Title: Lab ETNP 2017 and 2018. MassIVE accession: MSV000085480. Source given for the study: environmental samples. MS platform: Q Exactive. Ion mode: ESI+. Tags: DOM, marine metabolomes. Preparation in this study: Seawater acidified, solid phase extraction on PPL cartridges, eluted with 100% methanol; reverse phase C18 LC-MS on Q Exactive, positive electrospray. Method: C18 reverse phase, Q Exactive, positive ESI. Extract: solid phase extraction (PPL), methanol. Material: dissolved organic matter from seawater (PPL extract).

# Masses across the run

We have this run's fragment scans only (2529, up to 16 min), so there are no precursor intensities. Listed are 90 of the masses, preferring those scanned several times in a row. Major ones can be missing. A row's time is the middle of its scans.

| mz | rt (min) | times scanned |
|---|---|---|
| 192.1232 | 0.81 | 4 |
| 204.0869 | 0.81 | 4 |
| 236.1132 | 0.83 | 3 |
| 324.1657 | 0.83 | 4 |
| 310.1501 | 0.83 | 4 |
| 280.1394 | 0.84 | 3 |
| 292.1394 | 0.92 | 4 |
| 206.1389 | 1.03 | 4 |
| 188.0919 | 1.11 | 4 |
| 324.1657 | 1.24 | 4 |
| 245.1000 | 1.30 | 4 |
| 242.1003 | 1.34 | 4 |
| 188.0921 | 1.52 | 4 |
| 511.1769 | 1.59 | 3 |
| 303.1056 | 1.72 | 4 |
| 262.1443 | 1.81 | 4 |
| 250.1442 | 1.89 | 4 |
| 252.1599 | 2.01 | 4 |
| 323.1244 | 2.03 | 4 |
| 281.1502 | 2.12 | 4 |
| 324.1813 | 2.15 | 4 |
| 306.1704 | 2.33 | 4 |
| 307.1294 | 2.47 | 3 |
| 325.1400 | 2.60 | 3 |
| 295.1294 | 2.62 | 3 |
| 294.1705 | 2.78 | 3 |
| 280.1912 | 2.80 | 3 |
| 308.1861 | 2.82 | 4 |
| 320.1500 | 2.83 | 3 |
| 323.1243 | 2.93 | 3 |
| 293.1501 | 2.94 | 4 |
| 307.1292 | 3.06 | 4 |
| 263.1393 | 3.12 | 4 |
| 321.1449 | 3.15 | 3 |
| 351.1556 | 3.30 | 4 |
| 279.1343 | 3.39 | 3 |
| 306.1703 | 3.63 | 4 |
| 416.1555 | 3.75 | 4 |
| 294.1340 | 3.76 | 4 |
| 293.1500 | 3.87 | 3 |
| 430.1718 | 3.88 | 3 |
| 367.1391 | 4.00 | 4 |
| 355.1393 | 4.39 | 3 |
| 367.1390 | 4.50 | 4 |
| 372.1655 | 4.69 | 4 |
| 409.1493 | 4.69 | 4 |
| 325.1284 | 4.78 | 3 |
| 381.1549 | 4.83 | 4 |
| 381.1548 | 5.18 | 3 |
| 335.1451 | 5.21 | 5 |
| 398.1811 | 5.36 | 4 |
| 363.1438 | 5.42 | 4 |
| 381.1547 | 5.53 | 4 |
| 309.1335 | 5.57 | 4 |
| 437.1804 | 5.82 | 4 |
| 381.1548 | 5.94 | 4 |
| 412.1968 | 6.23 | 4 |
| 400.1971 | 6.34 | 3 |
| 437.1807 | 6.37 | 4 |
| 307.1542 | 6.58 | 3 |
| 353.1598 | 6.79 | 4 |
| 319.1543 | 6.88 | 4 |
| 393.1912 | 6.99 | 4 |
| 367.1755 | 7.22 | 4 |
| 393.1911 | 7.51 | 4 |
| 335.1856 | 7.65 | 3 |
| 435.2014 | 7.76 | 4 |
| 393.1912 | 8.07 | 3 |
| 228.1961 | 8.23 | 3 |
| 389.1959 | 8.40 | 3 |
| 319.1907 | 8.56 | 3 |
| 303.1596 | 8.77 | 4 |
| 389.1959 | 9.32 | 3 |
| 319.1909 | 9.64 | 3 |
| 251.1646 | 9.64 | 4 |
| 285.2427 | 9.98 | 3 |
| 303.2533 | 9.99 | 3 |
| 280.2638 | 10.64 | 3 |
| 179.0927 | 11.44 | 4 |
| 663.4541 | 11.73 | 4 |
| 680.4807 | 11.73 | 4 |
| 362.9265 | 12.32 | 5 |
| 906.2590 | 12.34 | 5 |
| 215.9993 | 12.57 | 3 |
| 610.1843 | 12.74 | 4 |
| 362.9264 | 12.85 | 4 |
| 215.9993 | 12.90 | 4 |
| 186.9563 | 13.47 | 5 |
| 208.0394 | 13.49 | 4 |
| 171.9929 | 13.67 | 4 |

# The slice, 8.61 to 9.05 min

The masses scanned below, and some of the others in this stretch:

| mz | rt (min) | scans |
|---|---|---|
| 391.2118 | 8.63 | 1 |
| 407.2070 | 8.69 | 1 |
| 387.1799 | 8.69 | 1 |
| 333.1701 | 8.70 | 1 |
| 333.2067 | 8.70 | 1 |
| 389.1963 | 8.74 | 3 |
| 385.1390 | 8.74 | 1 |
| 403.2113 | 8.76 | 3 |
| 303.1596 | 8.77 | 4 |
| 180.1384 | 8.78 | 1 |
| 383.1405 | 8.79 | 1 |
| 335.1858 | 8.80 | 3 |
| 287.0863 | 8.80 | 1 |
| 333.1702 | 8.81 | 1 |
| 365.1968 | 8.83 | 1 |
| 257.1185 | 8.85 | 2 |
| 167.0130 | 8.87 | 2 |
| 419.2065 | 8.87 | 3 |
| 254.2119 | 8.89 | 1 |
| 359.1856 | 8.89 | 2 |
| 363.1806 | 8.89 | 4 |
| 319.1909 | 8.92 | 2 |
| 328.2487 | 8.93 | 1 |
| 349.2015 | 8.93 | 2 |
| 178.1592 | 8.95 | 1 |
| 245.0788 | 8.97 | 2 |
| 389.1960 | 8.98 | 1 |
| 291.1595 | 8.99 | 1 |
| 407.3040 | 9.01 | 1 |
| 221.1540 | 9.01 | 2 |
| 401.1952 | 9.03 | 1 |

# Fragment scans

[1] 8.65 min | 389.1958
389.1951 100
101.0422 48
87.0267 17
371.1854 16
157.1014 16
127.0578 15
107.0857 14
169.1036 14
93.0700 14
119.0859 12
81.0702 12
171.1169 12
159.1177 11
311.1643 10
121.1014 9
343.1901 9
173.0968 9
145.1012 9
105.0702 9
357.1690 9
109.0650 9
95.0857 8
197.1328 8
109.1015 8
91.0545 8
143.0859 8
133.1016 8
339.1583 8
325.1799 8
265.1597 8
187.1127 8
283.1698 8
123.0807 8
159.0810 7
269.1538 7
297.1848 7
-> Composition C22H29O6+; not identified further.
Annotated peaks:
  81.0702 C6H9+
  91.0545 C7H7+
  93.0700 C7H9+
  95.0857 C7H11+
  105.0702 C8H9+
  107.0857 C8H11+
  109.0650 C7H9O+
  109.1015 C8H13+
  119.0859 C9H11+
  121.1014 C9H13+
  123.0807 C8H11O+
  133.1016 C10H13+
  143.0859 C11H11+
  145.1012 C11H13+
  157.1014 C12H13+
  159.0810 C11H11O+
  159.1177 C12H15+
  171.1169 C13H15+
  173.0968 C12H13O+
  187.1127 C13H15O+
  197.1328 C15H17+
  265.1597 C19H21O+
  269.1538 C18H21O2+
  283.1698 C19H23O2+
  297.1848 C20H25O2+ (loss of C2H4O4)
  311.1643 C20H23O3+ (loss of C2H6O3)
  325.1799 C21H25O3+ (loss of CH2O2 + H2O)
  343.1901 C21H27O4+ (loss of CH2O2)
  357.1690 C21H25O5+ (loss of CH4O)
  371.1854 C22H27O5+ (loss of H2O)
  389.1951 precursor

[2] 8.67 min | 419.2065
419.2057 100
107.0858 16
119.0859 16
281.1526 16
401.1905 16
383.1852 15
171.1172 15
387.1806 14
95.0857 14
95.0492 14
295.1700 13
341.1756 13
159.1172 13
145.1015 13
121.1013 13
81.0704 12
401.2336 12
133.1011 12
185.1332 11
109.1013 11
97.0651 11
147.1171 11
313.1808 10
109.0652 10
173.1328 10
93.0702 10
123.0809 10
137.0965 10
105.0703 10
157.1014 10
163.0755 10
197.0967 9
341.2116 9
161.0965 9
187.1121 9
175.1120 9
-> Likely formula C23H30O7 ([M+H]+, ion C23H31O7+).
Annotated peaks:
  81.0704 C6H9+
  93.0702 C7H9+
  95.0492 C6H7O+
  95.0857 C7H11+
  97.0651 C6H9O+
  105.0703 C8H9+
  107.0858 C8H11+
  109.0652 C7H9O+
  109.1013 C8H13+
  119.0859 C9H11+
  121.1013 C9H13+
  123.0809 C8H11O+
  133.1011 C10H13+
  137.0965 C9H13O+
  145.1015 C11H13+
  147.1171 C11H15+
  157.1014 C12H13+
  159.1172 C12H15+
  161.0965 C11H13O+
  163.0755 C10H11O2+
  171.1172 C13H15+
  173.1328 C13H17+
  175.1120 C12H15O+
  185.1332 C14H17+
  187.1121 C13H15O+
  197.0967 C14H13O+
  295.1700 C20H23O2+
  313.1808 C20H25O3+
  341.1756 C21H25O4+ (loss of C2H6O3)
  341.2116 C22H29O3+ (loss of CH2O4)
  383.1852 C23H27O5+ (loss of 2 H2O)
  387.1806 C22H27O6+ (loss of CH4O)
  419.2057 precursor

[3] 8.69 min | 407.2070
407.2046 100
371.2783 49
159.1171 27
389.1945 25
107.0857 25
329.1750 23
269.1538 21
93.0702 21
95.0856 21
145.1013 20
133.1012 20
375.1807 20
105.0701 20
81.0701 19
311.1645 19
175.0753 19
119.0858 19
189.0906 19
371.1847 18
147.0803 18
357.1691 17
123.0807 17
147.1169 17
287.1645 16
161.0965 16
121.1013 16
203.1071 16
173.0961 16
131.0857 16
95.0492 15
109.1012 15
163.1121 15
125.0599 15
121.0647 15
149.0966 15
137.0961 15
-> Likely formula C22H30O7 ([M+H]+, ion C22H31O7+).
Annotated peaks:
  81.0701 C6H9+
  93.0702 C7H9+
  95.0492 C6H7O+
  95.0856 C7H11+
  105.0701 C8H9+
  107.0857 C8H11+
  109.1012 C8H13+
  119.0858 C9H11+
  121.0647 C8H9O+
  121.1013 C9H13+
  123.0807 C8H11O+
  125.0599 C7H9O2+
  131.0857 C10H11+
  133.1012 C10H13+
  137.0961 C9H13O+
  145.1013 C11H13+
  147.0803 C10H11O+
  147.1169 C11H15+
  149.0966 C10H13O+
  159.1171 C12H15+
  161.0965 C11H13O+
  163.1121 C11H15O+
  173.0961 C12H13O+
  175.0753 C11H11O2+
  189.0906 C12H13O2+
  203.1071 C13H15O2+
  269.1538 C18H21O2+
  287.1645 C18H23O3+
  311.1645 C20H23O3+
  329.1750 C20H25O4+ (loss of C2H6O3)
  357.1691 C21H25O5+
  371.1847 C22H27O5+ (loss of 2 H2O)
  375.1807 C21H27O6+ (loss of CH4O)
  407.2046 precursor

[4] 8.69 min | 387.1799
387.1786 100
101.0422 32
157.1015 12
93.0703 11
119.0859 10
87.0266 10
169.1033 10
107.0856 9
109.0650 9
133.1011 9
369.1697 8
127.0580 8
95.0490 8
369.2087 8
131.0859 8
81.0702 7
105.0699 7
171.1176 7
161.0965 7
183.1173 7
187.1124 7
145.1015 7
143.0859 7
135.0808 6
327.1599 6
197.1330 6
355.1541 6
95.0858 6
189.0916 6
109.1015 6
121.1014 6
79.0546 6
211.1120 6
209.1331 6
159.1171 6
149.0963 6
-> Ion formula probably C20H28NaO6+. This ion alone may not settle the call.
Annotated peaks:
  79.0546 C6H7+
  81.0702 C6H9+
  93.0703 C7H9+
  95.0490 C6H7O+
  95.0858 C7H11+
  105.0699 C8H9+
  107.0856 C8H11+
  109.0650 C7H9O+
  109.1015 C8H13+
  119.0859 C9H11+
  121.1014 C9H13+
  131.0859 C10H11+
  133.1011 C10H13+
  135.0808 C9H11O+
  143.0859 C11H11+
  145.1015 C11H13+
  149.0963 C10H13O+
  157.1015 C12H13+
  159.1171 C12H15+
  161.0965 C11H13O+
  171.1176 C13H15+
  183.1173 C14H15+
  187.1124 C13H15O+
  189.0916 C12H13O2+
  197.1330 C15H17+
  209.1331 C16H17+
  211.1120 C15H15O+
  327.1599 C20H23O4+
  387.1786 precursor

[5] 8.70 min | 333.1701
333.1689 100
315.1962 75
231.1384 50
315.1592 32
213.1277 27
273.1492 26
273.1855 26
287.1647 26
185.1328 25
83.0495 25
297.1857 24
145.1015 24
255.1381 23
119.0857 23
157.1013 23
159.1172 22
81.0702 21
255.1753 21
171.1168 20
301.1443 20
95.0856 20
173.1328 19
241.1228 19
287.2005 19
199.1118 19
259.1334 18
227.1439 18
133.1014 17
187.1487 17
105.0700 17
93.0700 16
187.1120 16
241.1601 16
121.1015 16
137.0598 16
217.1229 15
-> Composition C19H25O5+; not identified further.
Annotated peaks:
  81.0702 C6H9+
  83.0495 C5H7O+
  93.0700 C7H9+
  95.0856 C7H11+
  105.0700 C8H9+
  119.0857 C9H11+
  121.1015 C9H13+
  133.1014 C10H13+
  137.0598 C8H9O2+
  145.1015 C11H13+
  157.1013 C12H13+
  159.1172 C12H15+
  171.1168 C13H15+
  173.1328 C13H17+
  185.1328 C14H17+
  187.1120 C13H15O+
  187.1487 C14H19+
  199.1118 C14H15O+
  213.1277 C15H17O+
  217.1229 C14H17O2+
  227.1439 C16H19O+
  231.1384 C15H19O2+
  241.1228 C16H17O2+ (loss of C3H8O3)
  255.1381 C17H19O2+ (loss of C2H6O3)
  255.1753 C18H23O+ (loss of CH2O4)
  259.1334 C16H19O3+ (loss of C3H6O2)
  273.1492 C17H21O3+ (loss of C2H4O2)
  287.1647 C18H23O3+ (loss of CH2O2)
  301.1443 C18H21O4+ (loss of CH4O)
  315.1592 C19H23O4+ (loss of H2O)
  333.1689 precursor

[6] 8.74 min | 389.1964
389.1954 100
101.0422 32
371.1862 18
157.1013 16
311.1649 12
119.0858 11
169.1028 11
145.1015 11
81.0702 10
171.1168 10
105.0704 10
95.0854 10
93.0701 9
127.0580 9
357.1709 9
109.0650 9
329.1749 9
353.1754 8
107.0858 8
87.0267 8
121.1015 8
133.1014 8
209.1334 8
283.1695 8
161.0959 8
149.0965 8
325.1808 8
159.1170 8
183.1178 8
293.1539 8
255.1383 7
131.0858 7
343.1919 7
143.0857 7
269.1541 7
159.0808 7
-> Appears at about the same time as scan 3, and the two masses fit one molecule, C22H30O7, as [M+H]+ there and [M+H-H2O]+ here. The ion is then C22H29O6+.
Annotated peaks:
  81.0702 C6H9+
  93.0701 C7H9+
  95.0854 C7H11+
  105.0704 C8H9+
  107.0858 C8H11+
  109.0650 C7H9O+
  119.0858 C9H11+
  121.1015 C9H13+
  131.0858 C10H11+
  133.1014 C10H13+
  143.0857 C11H11+
  145.1015 C11H13+
  149.0965 C10H13O+
  157.1013 C12H13+
  159.0808 C11H11O+
  159.1170 C12H15+
  161.0959 C11H13O+
  171.1168 C13H15+
  183.1178 C14H15+
  209.1334 C16H17+
  255.1383 C17H19O2+
  269.1541 C18H21O2+
  283.1695 C19H23O2+
  293.1539 C20H21O2+
  311.1649 C20H23O3+ (loss of C2H6O3)
  325.1808 C21H25O3+ (loss of CH2O2 + H2O)
  329.1749 C20H25O4+ (loss of C2H4O2)
  343.1919 C21H27O4+ (loss of CH2O2)
  353.1754 C22H25O4+ (loss of 2 H2O)
  357.1709 C21H25O5+ (loss of CH4O)
  371.1862 C22H27O5+ (loss of H2O)
  389.1954 precursor

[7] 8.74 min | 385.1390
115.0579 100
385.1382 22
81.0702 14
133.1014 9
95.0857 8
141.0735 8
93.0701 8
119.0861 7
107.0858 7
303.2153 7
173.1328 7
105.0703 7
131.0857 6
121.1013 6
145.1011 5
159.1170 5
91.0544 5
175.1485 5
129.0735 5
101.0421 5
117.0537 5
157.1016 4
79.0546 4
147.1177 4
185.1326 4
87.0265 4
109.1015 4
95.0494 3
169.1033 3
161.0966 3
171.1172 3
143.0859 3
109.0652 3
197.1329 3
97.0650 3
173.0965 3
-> By mass alone: 173.1328 C13H17+, 159.1170 C12H15+, 145.1011 C11H13+, 133.1014 C10H13+, 131.0857 C10H11+, 121.1013 C9H13+, 119.0861 C9H11+, 107.0858 C8H11+, 105.0703 C8H9+, 95.0857 C7H11+, 93.0701 C7H9+, 91.0544 C7H7+, 81.0702 C6H9+. Formula candidates: C23H26ClOS+ 0.16. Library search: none.

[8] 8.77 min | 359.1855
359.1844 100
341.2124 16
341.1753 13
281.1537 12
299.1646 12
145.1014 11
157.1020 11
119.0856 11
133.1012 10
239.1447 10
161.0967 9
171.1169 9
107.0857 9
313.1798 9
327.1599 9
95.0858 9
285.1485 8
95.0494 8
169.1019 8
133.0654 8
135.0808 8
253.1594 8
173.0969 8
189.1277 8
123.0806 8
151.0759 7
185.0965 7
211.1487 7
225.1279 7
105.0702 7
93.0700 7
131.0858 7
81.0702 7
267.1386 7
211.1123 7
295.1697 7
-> Composition C21H27O5+; not identified further.
Annotated peaks:
  81.0702 C6H9+
  93.0700 C7H9+
  95.0494 C6H7O+
  95.0858 C7H11+
  105.0702 C8H9+
  107.0857 C8H11+
  119.0856 C9H11+
  123.0806 C8H11O+
  131.0858 C10H11+
  133.0654 C9H9O+
  133.1012 C10H13+
  135.0808 C9H11O+
  145.1014 C11H13+
  151.0759 C9H11O2+
  157.1020 C12H13+
  161.0967 C11H13O+
  169.1019 C13H13+
  171.1169 C13H15+
  173.0969 C12H13O+
  185.0965 C13H13O+
  189.1277 C13H17O+
  211.1123 C15H15O+
  211.1487 C16H19+
  225.1279 C16H17O+
  253.1594 C18H21O+
  267.1386 C18H19O2+ (loss of C3H8O3)
  281.1537 C19H21O2+ (loss of C2H6O3)
  285.1485 C18H21O3+ (loss of C3H6O2)
  295.1697 C20H23O2+ (loss of CH2O2 + H2O)
  299.1646 C19H23O3+ (loss of C2H4O2)
  313.1798 C20H25O3+ (loss of CH2O2)
  327.1599 C20H23O4+ (loss of CH4O)
  341.1753 C21H25O4+ (loss of H2O)
  359.1844 precursor

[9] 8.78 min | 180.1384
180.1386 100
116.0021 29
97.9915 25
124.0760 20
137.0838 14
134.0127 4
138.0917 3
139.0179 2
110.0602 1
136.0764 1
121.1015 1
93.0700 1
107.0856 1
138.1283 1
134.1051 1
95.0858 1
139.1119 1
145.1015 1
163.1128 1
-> Composition C11H18NO+; not identified further.

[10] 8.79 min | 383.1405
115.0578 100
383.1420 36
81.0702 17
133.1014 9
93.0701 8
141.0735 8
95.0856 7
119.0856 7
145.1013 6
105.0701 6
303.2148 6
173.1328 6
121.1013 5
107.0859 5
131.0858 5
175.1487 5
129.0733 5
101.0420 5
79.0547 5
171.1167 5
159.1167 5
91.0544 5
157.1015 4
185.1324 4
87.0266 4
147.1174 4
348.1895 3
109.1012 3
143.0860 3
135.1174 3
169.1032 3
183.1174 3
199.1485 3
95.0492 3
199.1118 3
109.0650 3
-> By mass alone: 173.1328 C13H17+, 145.1013 C11H13+, 133.1014 C10H13+, 131.0858 C10H11+, 121.1013 C9H13+, 119.0856 C9H11+, 107.0859 C8H11+, 105.0701 C8H9+, 95.0856 C7H11+, 93.0701 C7H9+, 81.0702 C6H9+. No confident formula. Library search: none.

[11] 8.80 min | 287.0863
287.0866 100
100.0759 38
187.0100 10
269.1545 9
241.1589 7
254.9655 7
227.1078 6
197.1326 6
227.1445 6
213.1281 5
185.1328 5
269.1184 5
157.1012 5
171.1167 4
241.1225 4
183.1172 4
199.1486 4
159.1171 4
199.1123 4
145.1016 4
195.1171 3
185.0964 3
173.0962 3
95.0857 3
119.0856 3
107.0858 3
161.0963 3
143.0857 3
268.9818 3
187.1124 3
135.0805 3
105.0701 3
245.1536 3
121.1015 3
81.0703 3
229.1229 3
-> By mass alone: 171.1167 C13H15+, 157.1012 C12H13+, 145.1016 C11H13+, 143.0857 C11H11+, 135.0805 C9H11O+, 121.1015 C9H13+, 119.0856 C9H11+, 107.0858 C8H11+, 105.0701 C8H9+, 100.0759 C5H10NO+, 95.0857 C7H11+, 81.0703 C6H9+. No confident formula. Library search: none.

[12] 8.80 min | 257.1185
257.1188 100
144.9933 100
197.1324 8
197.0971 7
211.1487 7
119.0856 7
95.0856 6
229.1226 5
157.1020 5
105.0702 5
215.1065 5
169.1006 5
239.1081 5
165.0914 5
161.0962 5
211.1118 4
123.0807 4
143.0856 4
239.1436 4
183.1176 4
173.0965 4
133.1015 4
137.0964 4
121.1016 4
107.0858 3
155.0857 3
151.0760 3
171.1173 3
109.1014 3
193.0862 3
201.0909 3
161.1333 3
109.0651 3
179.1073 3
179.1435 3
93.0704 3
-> Ion formula probably C16H17O3+. Possibly formed in the source.

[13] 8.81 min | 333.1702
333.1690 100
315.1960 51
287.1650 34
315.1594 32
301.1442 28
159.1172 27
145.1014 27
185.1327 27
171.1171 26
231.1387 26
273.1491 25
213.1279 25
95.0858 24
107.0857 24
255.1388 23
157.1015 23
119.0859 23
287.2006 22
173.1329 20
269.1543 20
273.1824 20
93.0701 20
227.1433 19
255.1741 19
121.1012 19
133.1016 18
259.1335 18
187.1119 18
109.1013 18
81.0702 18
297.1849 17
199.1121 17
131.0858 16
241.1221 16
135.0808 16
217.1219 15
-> Composition C19H25O5+; not identified further.
Annotated peaks:
  81.0702 C6H9+
  93.0701 C7H9+
  95.0858 C7H11+
  107.0857 C8H11+
  109.1013 C8H13+
  119.0859 C9H11+
  121.1012 C9H13+
  131.0858 C10H11+
  133.1016 C10H13+
  135.0808 C9H11O+
  145.1014 C11H13+
  157.1015 C12H13+
  159.1172 C12H15+
  171.1171 C13H15+
  173.1329 C13H17+
  185.1327 C14H17+
  187.1119 C13H15O+
  199.1121 C14H15O+
  213.1279 C15H17O+
  217.1219 C14H17O2+
  227.1433 C16H19O+
  231.1387 C15H19O2+
  241.1221 C16H17O2+ (loss of C3H8O3)
  255.1388 C17H19O2+ (loss of C2H6O3)
  255.1741 C18H23O+ (loss of CH2O4)
  259.1335 C16H19O3+ (loss of C3H6O2)
  269.1543 C18H21O2+ (loss of CH2O2 + H2O)
  273.1491 C17H21O3+ (loss of C2H4O2)
  287.1650 C18H23O3+ (loss of CH2O2)
  301.1442 C18H21O4+ (loss of CH4O)
  315.1594 C19H23O4+ (loss of H2O)
  333.1690 precursor

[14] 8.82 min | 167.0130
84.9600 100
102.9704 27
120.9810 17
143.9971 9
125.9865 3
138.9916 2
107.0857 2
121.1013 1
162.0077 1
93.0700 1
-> Likely inorganic or metal-containing ion.

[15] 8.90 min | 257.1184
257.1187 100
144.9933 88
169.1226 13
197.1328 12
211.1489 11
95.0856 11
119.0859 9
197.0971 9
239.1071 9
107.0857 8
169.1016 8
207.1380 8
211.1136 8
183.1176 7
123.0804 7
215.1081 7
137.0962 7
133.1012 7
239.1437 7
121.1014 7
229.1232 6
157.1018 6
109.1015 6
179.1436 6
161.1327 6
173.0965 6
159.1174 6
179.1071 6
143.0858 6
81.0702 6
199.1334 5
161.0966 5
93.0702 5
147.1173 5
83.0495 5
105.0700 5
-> Composition C16H17O3+; not identified further. Possibly formed in the source.

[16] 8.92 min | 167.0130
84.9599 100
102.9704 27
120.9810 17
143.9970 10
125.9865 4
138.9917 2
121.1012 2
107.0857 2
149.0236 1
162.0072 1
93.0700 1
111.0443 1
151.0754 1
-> Likely inorganic or metal-containing ion.

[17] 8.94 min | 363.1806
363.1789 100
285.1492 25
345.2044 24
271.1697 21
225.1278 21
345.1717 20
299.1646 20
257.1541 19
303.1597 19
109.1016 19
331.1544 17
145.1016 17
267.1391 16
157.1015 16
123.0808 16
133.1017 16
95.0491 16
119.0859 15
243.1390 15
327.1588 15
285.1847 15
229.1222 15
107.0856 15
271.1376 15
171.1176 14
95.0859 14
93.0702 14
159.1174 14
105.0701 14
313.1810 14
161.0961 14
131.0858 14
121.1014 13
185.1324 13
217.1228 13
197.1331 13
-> Likely formula C20H26O6 ([M+H]+, ion C20H27O6+).
Annotated peaks:
  93.0702 C7H9+
  95.0491 C6H7O+
  95.0859 C7H11+
  105.0701 C8H9+
  107.0856 C8H11+
  109.1016 C8H13+
  119.0859 C9H11+
  121.1014 C9H13+
  123.0808 C8H11O+
  131.0858 C10H11+
  133.1017 C10H13+
  145.1016 C11H13+
  157.1015 C12H13+
  159.1174 C12H15+
  161.0961 C11H13O+
  171.1176 C13H15+
  185.1324 C14H17+
  197.1331 C15H17+
  217.1228 C14H17O2+
  225.1278 C16H17O+
  229.1222 C15H17O2+
  243.1390 C16H19O2+
  257.1541 C17H21O2+
  267.1391 C18H19O2+
  271.1697 C18H23O2+ (loss of C2H4O4)
  285.1492 C18H21O3+ (loss of C2H6O3)
  285.1847 C19H25O2+ (loss of CH2O4)
  299.1646 C19H23O3+ (loss of CH2O2 + H2O)
  303.1597 C18H23O4+ (loss of C2H4O2)
  327.1588 C20H23O4+ (loss of 2 H2O)
  331.1544 C19H23O5+ (loss of CH4O)
  363.1789 precursor

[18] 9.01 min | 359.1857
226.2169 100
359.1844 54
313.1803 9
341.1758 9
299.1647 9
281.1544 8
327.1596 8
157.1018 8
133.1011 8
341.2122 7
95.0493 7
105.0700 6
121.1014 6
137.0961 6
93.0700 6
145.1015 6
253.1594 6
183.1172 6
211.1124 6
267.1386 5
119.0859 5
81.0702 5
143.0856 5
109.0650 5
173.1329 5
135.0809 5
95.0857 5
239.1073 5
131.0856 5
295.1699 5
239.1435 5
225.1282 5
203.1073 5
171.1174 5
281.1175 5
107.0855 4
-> Ion formula probably C21H27O5+. Some main peaks are unassigned, so the spectrum may be mixed.

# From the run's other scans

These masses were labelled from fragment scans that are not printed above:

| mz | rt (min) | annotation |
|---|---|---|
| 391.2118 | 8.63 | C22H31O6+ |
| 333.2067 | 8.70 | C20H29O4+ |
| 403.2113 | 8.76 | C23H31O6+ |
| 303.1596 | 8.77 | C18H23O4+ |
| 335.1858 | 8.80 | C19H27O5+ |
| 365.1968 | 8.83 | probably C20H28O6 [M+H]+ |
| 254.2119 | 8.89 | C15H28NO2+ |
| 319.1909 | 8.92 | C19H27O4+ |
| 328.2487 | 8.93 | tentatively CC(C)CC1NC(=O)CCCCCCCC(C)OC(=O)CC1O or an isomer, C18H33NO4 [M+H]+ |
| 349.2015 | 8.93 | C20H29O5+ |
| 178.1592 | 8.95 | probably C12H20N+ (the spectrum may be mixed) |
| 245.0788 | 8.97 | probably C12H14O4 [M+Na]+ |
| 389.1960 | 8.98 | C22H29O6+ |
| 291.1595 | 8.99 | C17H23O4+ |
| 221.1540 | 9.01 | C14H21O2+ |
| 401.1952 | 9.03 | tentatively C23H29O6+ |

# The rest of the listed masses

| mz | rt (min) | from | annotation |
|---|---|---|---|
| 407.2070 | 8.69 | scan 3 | probably C22H30O7 [M+H]+ |
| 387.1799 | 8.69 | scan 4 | tentatively C20H28NaO6+ |
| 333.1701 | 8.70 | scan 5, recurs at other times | C19H25O5+ (perhaps background, or a peak's tail) |
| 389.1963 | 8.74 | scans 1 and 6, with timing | probably [M+H-H2O]+ of the molecule that gives 407.2070 (C22H30O7) |
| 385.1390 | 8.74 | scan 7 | no label |
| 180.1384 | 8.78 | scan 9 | probably C11H18NO+ |
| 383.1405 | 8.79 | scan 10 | no label |
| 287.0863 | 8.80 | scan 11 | no label |
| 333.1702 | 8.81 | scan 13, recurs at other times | C19H25O5+ (perhaps background, or a peak's tail) |
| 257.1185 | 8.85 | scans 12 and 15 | tentatively C16H17O3+ |
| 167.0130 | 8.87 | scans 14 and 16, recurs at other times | probably an inorganic or metal-containing ion (perhaps background, or a peak's tail) |
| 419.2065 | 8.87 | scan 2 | probably C23H30O7 [M+H]+ |
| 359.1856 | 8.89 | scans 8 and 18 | C21H27O5+ |
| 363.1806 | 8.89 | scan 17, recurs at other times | probably C20H26O6 [M+H]+ (perhaps background, or a peak's tail) |
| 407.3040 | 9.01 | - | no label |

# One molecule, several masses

- At 8.69 min, 2 masses probably come from one molecule, C22H30O7: 407.2070 [M+H]+ and 389.1963 [M+H-H2O]+.